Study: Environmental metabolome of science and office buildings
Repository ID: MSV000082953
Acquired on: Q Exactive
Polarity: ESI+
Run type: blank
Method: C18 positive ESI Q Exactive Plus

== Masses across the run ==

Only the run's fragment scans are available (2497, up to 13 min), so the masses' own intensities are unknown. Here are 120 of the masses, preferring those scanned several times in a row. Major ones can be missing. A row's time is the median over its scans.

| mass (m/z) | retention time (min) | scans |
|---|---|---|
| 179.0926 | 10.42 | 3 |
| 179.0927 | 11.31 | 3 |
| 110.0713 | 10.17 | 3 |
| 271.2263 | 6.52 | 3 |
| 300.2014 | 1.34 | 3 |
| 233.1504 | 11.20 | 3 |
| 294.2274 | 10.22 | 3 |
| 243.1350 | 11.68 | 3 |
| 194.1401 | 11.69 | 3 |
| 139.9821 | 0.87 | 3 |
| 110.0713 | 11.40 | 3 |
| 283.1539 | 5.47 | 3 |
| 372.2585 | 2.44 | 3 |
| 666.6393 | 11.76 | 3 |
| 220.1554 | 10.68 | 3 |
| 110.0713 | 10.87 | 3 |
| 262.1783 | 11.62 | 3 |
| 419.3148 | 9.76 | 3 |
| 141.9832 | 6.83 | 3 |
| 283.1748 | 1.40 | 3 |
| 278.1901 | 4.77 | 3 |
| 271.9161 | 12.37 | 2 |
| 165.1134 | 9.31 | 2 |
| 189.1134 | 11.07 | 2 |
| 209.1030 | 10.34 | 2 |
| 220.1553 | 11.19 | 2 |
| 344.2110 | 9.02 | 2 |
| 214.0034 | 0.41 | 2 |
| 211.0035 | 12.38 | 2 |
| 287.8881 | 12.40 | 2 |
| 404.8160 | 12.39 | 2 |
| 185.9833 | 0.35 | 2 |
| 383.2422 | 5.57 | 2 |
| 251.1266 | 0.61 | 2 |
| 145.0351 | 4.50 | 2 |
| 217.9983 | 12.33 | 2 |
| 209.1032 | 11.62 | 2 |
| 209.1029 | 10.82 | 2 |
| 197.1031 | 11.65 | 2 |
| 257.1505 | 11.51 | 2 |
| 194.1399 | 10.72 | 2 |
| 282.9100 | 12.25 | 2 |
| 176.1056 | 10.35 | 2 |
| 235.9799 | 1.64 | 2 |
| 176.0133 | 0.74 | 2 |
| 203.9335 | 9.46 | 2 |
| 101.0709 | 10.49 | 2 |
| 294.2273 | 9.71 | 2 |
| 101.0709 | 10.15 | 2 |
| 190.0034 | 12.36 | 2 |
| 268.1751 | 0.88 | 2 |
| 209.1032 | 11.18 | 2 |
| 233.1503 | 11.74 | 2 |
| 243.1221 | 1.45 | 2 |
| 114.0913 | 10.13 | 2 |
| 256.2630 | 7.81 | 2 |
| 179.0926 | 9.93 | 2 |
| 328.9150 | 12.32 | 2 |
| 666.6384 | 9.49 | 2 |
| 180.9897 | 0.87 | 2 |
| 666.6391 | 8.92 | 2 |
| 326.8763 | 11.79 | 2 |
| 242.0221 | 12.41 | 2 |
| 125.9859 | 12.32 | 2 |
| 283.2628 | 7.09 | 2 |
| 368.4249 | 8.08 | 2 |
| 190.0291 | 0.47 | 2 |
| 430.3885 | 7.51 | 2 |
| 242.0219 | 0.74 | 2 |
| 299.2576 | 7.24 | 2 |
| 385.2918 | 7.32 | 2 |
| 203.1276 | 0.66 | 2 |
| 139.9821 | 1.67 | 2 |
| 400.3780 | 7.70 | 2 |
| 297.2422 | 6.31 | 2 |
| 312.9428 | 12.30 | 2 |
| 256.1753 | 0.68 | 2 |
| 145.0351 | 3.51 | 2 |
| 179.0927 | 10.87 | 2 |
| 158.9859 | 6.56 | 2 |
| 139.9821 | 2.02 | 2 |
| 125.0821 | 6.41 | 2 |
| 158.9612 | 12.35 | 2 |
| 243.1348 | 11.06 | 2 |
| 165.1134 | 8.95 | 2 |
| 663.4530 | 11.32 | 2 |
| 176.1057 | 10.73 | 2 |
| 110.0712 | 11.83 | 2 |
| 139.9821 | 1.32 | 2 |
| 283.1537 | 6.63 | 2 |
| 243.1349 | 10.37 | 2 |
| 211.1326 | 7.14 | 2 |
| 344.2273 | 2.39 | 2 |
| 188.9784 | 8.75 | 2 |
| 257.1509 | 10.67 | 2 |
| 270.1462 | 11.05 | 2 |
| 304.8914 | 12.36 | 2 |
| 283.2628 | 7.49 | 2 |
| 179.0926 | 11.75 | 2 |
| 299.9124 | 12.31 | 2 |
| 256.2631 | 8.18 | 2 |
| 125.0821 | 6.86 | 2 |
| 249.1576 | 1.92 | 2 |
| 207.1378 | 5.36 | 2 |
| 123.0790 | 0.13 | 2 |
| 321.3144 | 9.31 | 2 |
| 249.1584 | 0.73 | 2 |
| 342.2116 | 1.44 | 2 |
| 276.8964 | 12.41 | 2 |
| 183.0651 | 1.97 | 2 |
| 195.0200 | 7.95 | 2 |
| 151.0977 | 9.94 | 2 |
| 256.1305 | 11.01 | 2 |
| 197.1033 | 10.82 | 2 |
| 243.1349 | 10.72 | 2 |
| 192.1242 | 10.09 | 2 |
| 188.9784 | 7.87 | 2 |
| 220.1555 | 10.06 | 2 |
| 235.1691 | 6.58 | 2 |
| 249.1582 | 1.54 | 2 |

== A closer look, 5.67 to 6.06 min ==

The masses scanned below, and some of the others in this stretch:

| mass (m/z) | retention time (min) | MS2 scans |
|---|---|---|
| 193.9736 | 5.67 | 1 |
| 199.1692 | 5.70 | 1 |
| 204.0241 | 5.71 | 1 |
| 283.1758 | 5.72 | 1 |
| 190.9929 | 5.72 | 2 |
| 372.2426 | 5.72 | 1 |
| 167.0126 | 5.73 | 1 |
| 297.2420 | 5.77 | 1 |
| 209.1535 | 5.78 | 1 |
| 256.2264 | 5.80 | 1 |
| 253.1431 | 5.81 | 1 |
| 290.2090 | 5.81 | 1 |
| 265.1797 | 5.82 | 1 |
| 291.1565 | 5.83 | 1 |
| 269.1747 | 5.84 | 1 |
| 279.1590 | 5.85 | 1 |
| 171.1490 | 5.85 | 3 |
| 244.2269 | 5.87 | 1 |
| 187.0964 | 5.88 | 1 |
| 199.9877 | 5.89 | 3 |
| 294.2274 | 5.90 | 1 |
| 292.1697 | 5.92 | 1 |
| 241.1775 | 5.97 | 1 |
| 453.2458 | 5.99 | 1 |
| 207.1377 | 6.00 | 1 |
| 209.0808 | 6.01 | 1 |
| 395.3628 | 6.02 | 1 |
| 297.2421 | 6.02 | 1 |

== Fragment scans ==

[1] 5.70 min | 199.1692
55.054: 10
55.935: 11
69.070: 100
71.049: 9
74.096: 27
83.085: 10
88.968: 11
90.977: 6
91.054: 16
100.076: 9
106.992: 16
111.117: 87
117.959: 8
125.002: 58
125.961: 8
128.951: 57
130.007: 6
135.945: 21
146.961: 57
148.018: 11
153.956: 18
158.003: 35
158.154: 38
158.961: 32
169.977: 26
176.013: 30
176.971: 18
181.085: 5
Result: The ion is C12H23O2+. Much of the strong signal is not assigned to this ion.

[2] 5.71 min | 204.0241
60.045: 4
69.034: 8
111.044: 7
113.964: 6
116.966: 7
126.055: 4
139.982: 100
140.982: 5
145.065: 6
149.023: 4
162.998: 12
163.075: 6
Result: No confident formula. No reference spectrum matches.

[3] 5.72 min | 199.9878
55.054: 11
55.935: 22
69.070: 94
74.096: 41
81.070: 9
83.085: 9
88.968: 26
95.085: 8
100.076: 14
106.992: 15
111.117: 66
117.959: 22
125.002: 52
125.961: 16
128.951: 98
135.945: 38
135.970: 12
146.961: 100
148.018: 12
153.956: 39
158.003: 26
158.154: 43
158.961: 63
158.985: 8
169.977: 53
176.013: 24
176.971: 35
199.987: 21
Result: Reads as iron adduct ion (FeC5H8N2O3+). Confidence 0.96.

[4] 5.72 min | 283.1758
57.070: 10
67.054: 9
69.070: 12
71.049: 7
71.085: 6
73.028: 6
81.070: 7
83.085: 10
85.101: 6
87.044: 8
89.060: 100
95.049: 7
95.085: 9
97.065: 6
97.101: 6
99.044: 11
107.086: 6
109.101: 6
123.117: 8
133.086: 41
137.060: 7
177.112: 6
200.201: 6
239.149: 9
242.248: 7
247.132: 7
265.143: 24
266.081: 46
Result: Ion formula probably C12H27O7+. Confidence 0.68.
Assigned peaks: m/z 239.149 C10H23O6+; m/z 177.112 C8H17O4+; m/z 137.060 C8H9O2+; m/z 133.086 C6H13O3+; m/z 123.117 C9H15+; m/z 109.101 C8H13+; m/z 107.086 C8H11+; m/z 99.044 C5H7O2+; m/z 97.101 C7H13+; m/z 97.065 C6H9O+; m/z 95.085 C7H11+; m/z 95.049 C6H7O+; m/z 89.060 C4H9O2+; m/z 87.044 C4H7O2+; m/z 85.101 C6H13+; m/z 83.085 C6H11+; m/z 81.070 C6H9+; m/z 73.028 C3H5O2+; m/z 71.085 C5H11+; m/z 71.049 C4H7O+; m/z 69.070 C5H9+; m/z 67.054 C5H7+; m/z 57.070 C4H9+

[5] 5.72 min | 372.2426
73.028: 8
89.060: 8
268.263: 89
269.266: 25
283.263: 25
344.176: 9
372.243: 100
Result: Low-mass fragments fit 89.060 C4H9O2+, 73.028 C3H5O2+. No confident formula. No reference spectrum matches.

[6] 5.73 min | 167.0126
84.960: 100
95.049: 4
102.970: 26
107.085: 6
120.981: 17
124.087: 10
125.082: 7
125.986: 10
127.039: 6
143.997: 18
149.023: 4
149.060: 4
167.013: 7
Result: Likely inorganic or metal-containing ion. Confidence 0.80.

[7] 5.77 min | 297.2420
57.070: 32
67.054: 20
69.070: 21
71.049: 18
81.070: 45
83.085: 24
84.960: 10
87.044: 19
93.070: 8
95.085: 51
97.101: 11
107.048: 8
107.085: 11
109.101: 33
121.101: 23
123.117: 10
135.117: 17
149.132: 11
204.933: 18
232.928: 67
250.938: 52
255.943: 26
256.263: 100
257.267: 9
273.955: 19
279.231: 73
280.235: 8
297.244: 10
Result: The ion is C18H33O3+. Confidence 0.99.
Assigned peaks: m/z 297.244 precursor; m/z 279.231 C18H31O2+; m/z 149.132 C11H17+; m/z 135.117 C10H15+; m/z 123.117 C9H15+; m/z 121.101 C9H13+; m/z 109.101 C8H13+; m/z 107.085 C8H11+; m/z 107.048 C7H7O+; m/z 97.101 C7H13+; m/z 95.085 C7H11+; m/z 93.070 C7H9+; m/z 87.044 C4H7O2+; m/z 83.085 C6H11+; m/z 81.070 C6H9+; m/z 71.049 C4H7O+; m/z 69.070 C5H9+; m/z 67.054 C5H7+; m/z 57.070 C4H9+

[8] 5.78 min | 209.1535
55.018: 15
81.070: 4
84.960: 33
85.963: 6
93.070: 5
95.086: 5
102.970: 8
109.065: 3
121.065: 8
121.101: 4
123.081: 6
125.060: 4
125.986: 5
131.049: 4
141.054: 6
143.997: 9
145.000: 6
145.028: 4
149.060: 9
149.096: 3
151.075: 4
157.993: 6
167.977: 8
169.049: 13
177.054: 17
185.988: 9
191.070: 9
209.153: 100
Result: Ion formula probably C13H21O2+. A better scan would help confirm this.

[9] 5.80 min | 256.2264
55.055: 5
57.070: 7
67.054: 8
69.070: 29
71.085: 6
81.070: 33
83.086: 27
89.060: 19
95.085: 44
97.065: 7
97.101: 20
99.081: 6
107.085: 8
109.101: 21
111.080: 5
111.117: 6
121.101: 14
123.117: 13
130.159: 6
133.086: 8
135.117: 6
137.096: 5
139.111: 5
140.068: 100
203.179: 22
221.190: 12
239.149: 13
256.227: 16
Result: Ion formula probably C15H30NO2+. Another ion of the same compound would help confirm this. Confidence 0.82.
Assigned peaks: m/z 256.227 precursor; m/z 221.190 C15H25O+; m/z 203.179 C15H23+; m/z 139.111 C9H15O+; m/z 137.096 C9H13O+; m/z 135.117 C10H15+; m/z 123.117 C9H15+; m/z 121.101 C9H13+; m/z 111.117 C8H15+; m/z 111.080 C7H11O+; m/z 109.101 C8H13+; m/z 107.085 C8H11+; m/z 99.081 C6H11O+; m/z 97.101 C7H13+; m/z 97.065 C6H9O+; m/z 95.085 C7H11+; m/z 83.086 C6H11+; m/z 81.070 C6H9+; m/z 71.085 C5H11+; m/z 69.070 C5H9+; m/z 67.054 C5H7+; m/z 57.070 C4H9+; m/z 55.055 C4H7+

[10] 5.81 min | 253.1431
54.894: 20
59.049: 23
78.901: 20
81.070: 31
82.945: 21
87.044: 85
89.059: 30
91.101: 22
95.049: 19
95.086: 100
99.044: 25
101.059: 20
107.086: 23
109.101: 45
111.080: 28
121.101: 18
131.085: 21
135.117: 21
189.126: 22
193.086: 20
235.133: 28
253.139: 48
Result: Ion C14H21O4+, likely [M+H]+ of C14H20O4; structure open. Confidence 0.98.
Assigned peaks: m/z 235.133 C14H19O3+; m/z 193.086 C11H13O3+; m/z 135.117 C10H15+; m/z 131.085 C10H11+; m/z 121.101 C9H13+; m/z 111.080 C7H11O+; m/z 109.101 C8H13+; m/z 107.086 C8H11+; m/z 101.059 C5H9O2+; m/z 99.044 C5H7O2+; m/z 95.086 C7H11+; m/z 95.049 C6H7O+; m/z 87.044 C4H7O2+; m/z 81.070 C6H9+; m/z 59.049 C3H7O+
Chance of each structure for C14H20O4 [M+H]+: Oblongolide C1, CC1CCC2C(C=CC3(O)C(O)OC(=O)C23C)C1 (0.08); Pestalotioprolide F, CC1CCCC(O)C=CC=CC(O)C=CC(=O)O1 (0.05); Flavesone, CC(C)C(=O)C1C(=O)C(C)(C)C(=O)C(C)(C)C1=O (0.04); something else (0.83)

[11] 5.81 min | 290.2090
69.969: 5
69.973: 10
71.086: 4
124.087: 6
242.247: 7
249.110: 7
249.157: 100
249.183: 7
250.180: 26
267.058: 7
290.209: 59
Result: Ion formula probably C16H29NNaO2+. Another ion of the same compound would help confirm this. Much of the strong signal is not assigned to this ion.

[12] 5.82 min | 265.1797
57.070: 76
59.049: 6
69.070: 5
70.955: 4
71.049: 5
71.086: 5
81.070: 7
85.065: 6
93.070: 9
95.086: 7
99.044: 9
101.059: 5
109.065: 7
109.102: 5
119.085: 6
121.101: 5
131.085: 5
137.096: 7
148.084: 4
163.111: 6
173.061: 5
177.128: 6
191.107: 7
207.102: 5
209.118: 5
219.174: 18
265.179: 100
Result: The ion is C16H25O3+. Confidence 1.00.
Assigned peaks: m/z 265.179 precursor; m/z 219.174 C15H23O+; m/z 209.118 C12H17O3+; m/z 207.102 C12H15O3+; m/z 191.107 C12H15O2+; m/z 177.128 C12H17O+; m/z 163.111 C11H15O+; m/z 137.096 C9H13O+; m/z 131.085 C10H11+; m/z 121.101 C9H13+; m/z 119.085 C9H11+; m/z 109.102 C8H13+; m/z 109.065 C7H9O+; m/z 101.059 C5H9O2+; m/z 99.044 C5H7O2+; m/z 95.086 C7H11+; m/z 93.070 C7H9+; m/z 85.065 C5H9O+; m/z 81.070 C6H9+; m/z 71.086 C5H11+; m/z 71.049 C4H7O+; m/z 69.070 C5H9+; m/z 59.049 C3H7O+; m/z 57.070 C4H9+

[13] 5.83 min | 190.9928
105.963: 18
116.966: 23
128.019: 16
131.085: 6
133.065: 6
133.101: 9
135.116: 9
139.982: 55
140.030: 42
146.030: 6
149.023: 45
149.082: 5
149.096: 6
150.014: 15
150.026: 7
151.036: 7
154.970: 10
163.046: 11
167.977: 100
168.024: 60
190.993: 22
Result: Likely inorganic or metal-containing ion. A better scan would help confirm this. Confidence 0.78.

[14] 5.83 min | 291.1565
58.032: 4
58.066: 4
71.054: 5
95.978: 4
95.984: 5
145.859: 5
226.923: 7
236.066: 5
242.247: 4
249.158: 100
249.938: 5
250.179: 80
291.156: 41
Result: The ion is C15H24NaO4+. Another ion of the same compound would help confirm this. Much of the strong signal is not assigned to this ion.

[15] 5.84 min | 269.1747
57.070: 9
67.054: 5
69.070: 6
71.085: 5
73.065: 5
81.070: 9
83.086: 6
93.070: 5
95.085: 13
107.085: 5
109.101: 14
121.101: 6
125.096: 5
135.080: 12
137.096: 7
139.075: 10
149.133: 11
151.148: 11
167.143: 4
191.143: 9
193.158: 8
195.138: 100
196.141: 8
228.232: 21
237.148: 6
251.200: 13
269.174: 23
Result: Ion C15H25O4+, likely [M+H]+ of C15H24O4; structure open. Confidence 0.88.
Assigned peaks: m/z 269.174 precursor; m/z 237.148 C14H21O3+; m/z 195.138 C12H19O2+; m/z 193.158 C13H21O+; m/z 191.143 C13H19O+; m/z 167.143 C11H19O+; m/z 151.148 C11H19+; m/z 149.133 C11H17+; m/z 139.075 C8H11O2+; m/z 137.096 C9H13O+; m/z 135.080 C9H11O+; m/z 125.096 C8H13O+; m/z 121.101 C9H13+; m/z 109.101 C8H13+; m/z 107.085 C8H11+; m/z 95.085 C7H11+; m/z 93.070 C7H9+; m/z 83.086 C6H11+; m/z 81.070 C6H9+; m/z 73.065 C4H9O+; m/z 71.085 C5H11+; m/z 69.070 C5H9+; m/z 67.054 C5H7+; m/z 57.070 C4H9+

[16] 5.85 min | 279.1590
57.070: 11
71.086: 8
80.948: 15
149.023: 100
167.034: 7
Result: The ion is C16H23O4+. Confidence 0.97. Likely class: Benzene and substituted derivatives.
Assigned peaks: m/z 167.034 C8H7O4+; m/z 149.023 C8H5O3+; m/z 71.086 C5H11+; m/z 57.070 C4H9+

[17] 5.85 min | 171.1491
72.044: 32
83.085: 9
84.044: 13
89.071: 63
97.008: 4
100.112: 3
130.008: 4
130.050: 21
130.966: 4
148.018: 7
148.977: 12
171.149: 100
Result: Ion C9H19N2O+, likely [M+H]+ of C9H18N2O; structure open. Confidence 0.90.
Assigned peaks: m/z 171.149 precursor; m/z 100.112 C6H14N+; m/z 89.071 C3H9N2O+; m/z 84.044 C4H6NO+; m/z 83.085 C6H11+; m/z 72.044 C3H6NO+
Chance of each structure for C9H18N2O [M+H]+: 3-Cyclohexyl-1,1-dimethylurea, CN(C)C(=O)NC1CCCCC1 (0.14); something else (0.86)

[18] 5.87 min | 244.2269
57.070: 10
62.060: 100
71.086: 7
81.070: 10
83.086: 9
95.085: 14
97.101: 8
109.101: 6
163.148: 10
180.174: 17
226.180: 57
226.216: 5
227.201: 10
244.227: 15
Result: Fragments are those of a N-acylethanolamine. Mass fits NAE 12:0, C14H29NO2, as [M+H]+.
Assigned peaks: m/z 244.227 precursor; m/z 227.201 C14H27O2+; m/z 226.216 C14H28NO+; m/z 180.174 C12H22N+; m/z 163.148 C12H19+; m/z 109.101 C8H13+; m/z 97.101 C7H13+; m/z 95.085 C7H11+; m/z 83.086 C6H11+; m/z 81.070 C6H9+; m/z 71.086 C5H11+; m/z 62.060 C2H8NO+; m/z 57.070 C4H9+

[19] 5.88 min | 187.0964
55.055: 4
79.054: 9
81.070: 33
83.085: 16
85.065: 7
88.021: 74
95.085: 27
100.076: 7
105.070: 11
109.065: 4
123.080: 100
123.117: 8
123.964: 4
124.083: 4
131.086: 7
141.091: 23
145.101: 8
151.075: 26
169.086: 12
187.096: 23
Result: Ion C9H15O4+, likely [M+H]+ of C9H14O4; structure open. Confidence 0.91.
Assigned peaks: m/z 187.096 precursor; m/z 169.086 C9H13O3+; m/z 151.075 C9H11O2+; m/z 141.091 C8H13O2+; m/z 123.080 C8H11O+; m/z 109.065 C7H9O+; m/z 105.070 C8H9+; m/z 95.085 C7H11+; m/z 85.065 C5H9O+; m/z 83.085 C6H11+; m/z 81.070 C6H9+; m/z 79.054 C6H7+; m/z 55.055 C4H7+

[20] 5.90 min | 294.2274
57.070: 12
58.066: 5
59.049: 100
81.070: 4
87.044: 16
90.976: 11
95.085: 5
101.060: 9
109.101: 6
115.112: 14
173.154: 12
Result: Ion C14H32NO5+, likely [M+NH4]+ of C14H28O5; structure open. Confidence 0.95.
Assigned peaks: m/z 173.154 C10H21O2+; m/z 115.112 C7H15O+; m/z 109.101 C8H13+; m/z 101.060 C5H9O2+; m/z 95.085 C7H11+; m/z 87.044 C4H7O2+; m/z 81.070 C6H9+; m/z 59.049 C3H7O+; m/z 57.070 C4H9+

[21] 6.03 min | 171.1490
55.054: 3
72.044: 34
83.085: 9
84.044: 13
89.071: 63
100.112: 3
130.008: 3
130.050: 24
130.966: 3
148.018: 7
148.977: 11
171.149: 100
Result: Ion C9H19N2O+, likely [M+H]+ of C9H18N2O; structure open. Confidence 0.91.
Assigned peaks: m/z 171.149 precursor; m/z 100.112 C6H14N+; m/z 89.071 C3H9N2O+; m/z 84.044 C4H6NO+; m/z 83.085 C6H11+; m/z 72.044 C3H6NO+; m/z 55.054 C4H7+
Chance of each structure for C9H18N2O [M+H]+: 3-Cyclohexyl-1,1-dimethylurea, CN(C)C(=O)NC1CCCCC1 (0.14); something else (0.86)

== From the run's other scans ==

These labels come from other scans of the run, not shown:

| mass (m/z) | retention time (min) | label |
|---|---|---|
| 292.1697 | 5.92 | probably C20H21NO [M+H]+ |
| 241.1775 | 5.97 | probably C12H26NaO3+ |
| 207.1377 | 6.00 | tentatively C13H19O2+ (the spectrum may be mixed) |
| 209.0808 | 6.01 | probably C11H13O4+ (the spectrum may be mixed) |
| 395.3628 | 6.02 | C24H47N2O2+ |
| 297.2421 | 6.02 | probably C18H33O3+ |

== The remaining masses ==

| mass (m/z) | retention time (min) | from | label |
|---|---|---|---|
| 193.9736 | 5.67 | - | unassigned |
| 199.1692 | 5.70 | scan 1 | probably C12H23O2+ (the spectrum may be mixed) |
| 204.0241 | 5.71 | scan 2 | unassigned |
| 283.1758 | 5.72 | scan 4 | tentatively C12H27O7+ |
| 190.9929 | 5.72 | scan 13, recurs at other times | probably an inorganic or metal-containing ion (perhaps background, or a peak's tail) |
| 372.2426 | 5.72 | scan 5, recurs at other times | unassigned (perhaps background, or a peak's tail) |
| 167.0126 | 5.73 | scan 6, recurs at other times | probably an inorganic or metal-containing ion (perhaps background, or a peak's tail) |
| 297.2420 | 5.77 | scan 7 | C18H33O3+ |
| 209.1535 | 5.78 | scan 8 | tentatively C13H21O2+ |
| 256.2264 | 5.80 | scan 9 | tentatively C15H30NO2+ |
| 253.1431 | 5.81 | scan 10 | probably C14H20O4 [M+H]+ |
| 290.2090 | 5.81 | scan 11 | tentatively C16H29NNaO2+ (the spectrum may be mixed) |
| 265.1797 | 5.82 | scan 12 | C16H25O3+ |
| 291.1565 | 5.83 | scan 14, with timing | probably [M+Na]+ of the molecule that gives 269.1747 (C15H24O4) |
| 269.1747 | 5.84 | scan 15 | probably C15H24O4 [M+H]+ |
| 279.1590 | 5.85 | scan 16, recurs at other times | C16H23O4+ (perhaps background, or a peak's tail) |
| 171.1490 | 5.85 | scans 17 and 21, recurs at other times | probably C9H18N2O [M+H]+ (perhaps background, or a peak's tail) |
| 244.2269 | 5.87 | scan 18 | NAE 12:0, C14H29NO2 [M+H]+ |
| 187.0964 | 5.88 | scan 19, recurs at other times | probably C9H14O4 [M+H]+ (perhaps background, or a peak's tail) |
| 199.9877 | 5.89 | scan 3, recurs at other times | probably an iron adduct ion (perhaps background, or a peak's tail) |
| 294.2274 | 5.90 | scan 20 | probably C14H28O5 [M+NH4]+ |
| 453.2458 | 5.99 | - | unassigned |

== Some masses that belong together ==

- At 5.84 min, 2 masses probably come from one molecule, C15H24O4: 269.1747 [M+H]+ and 291.1565 [M+Na]+.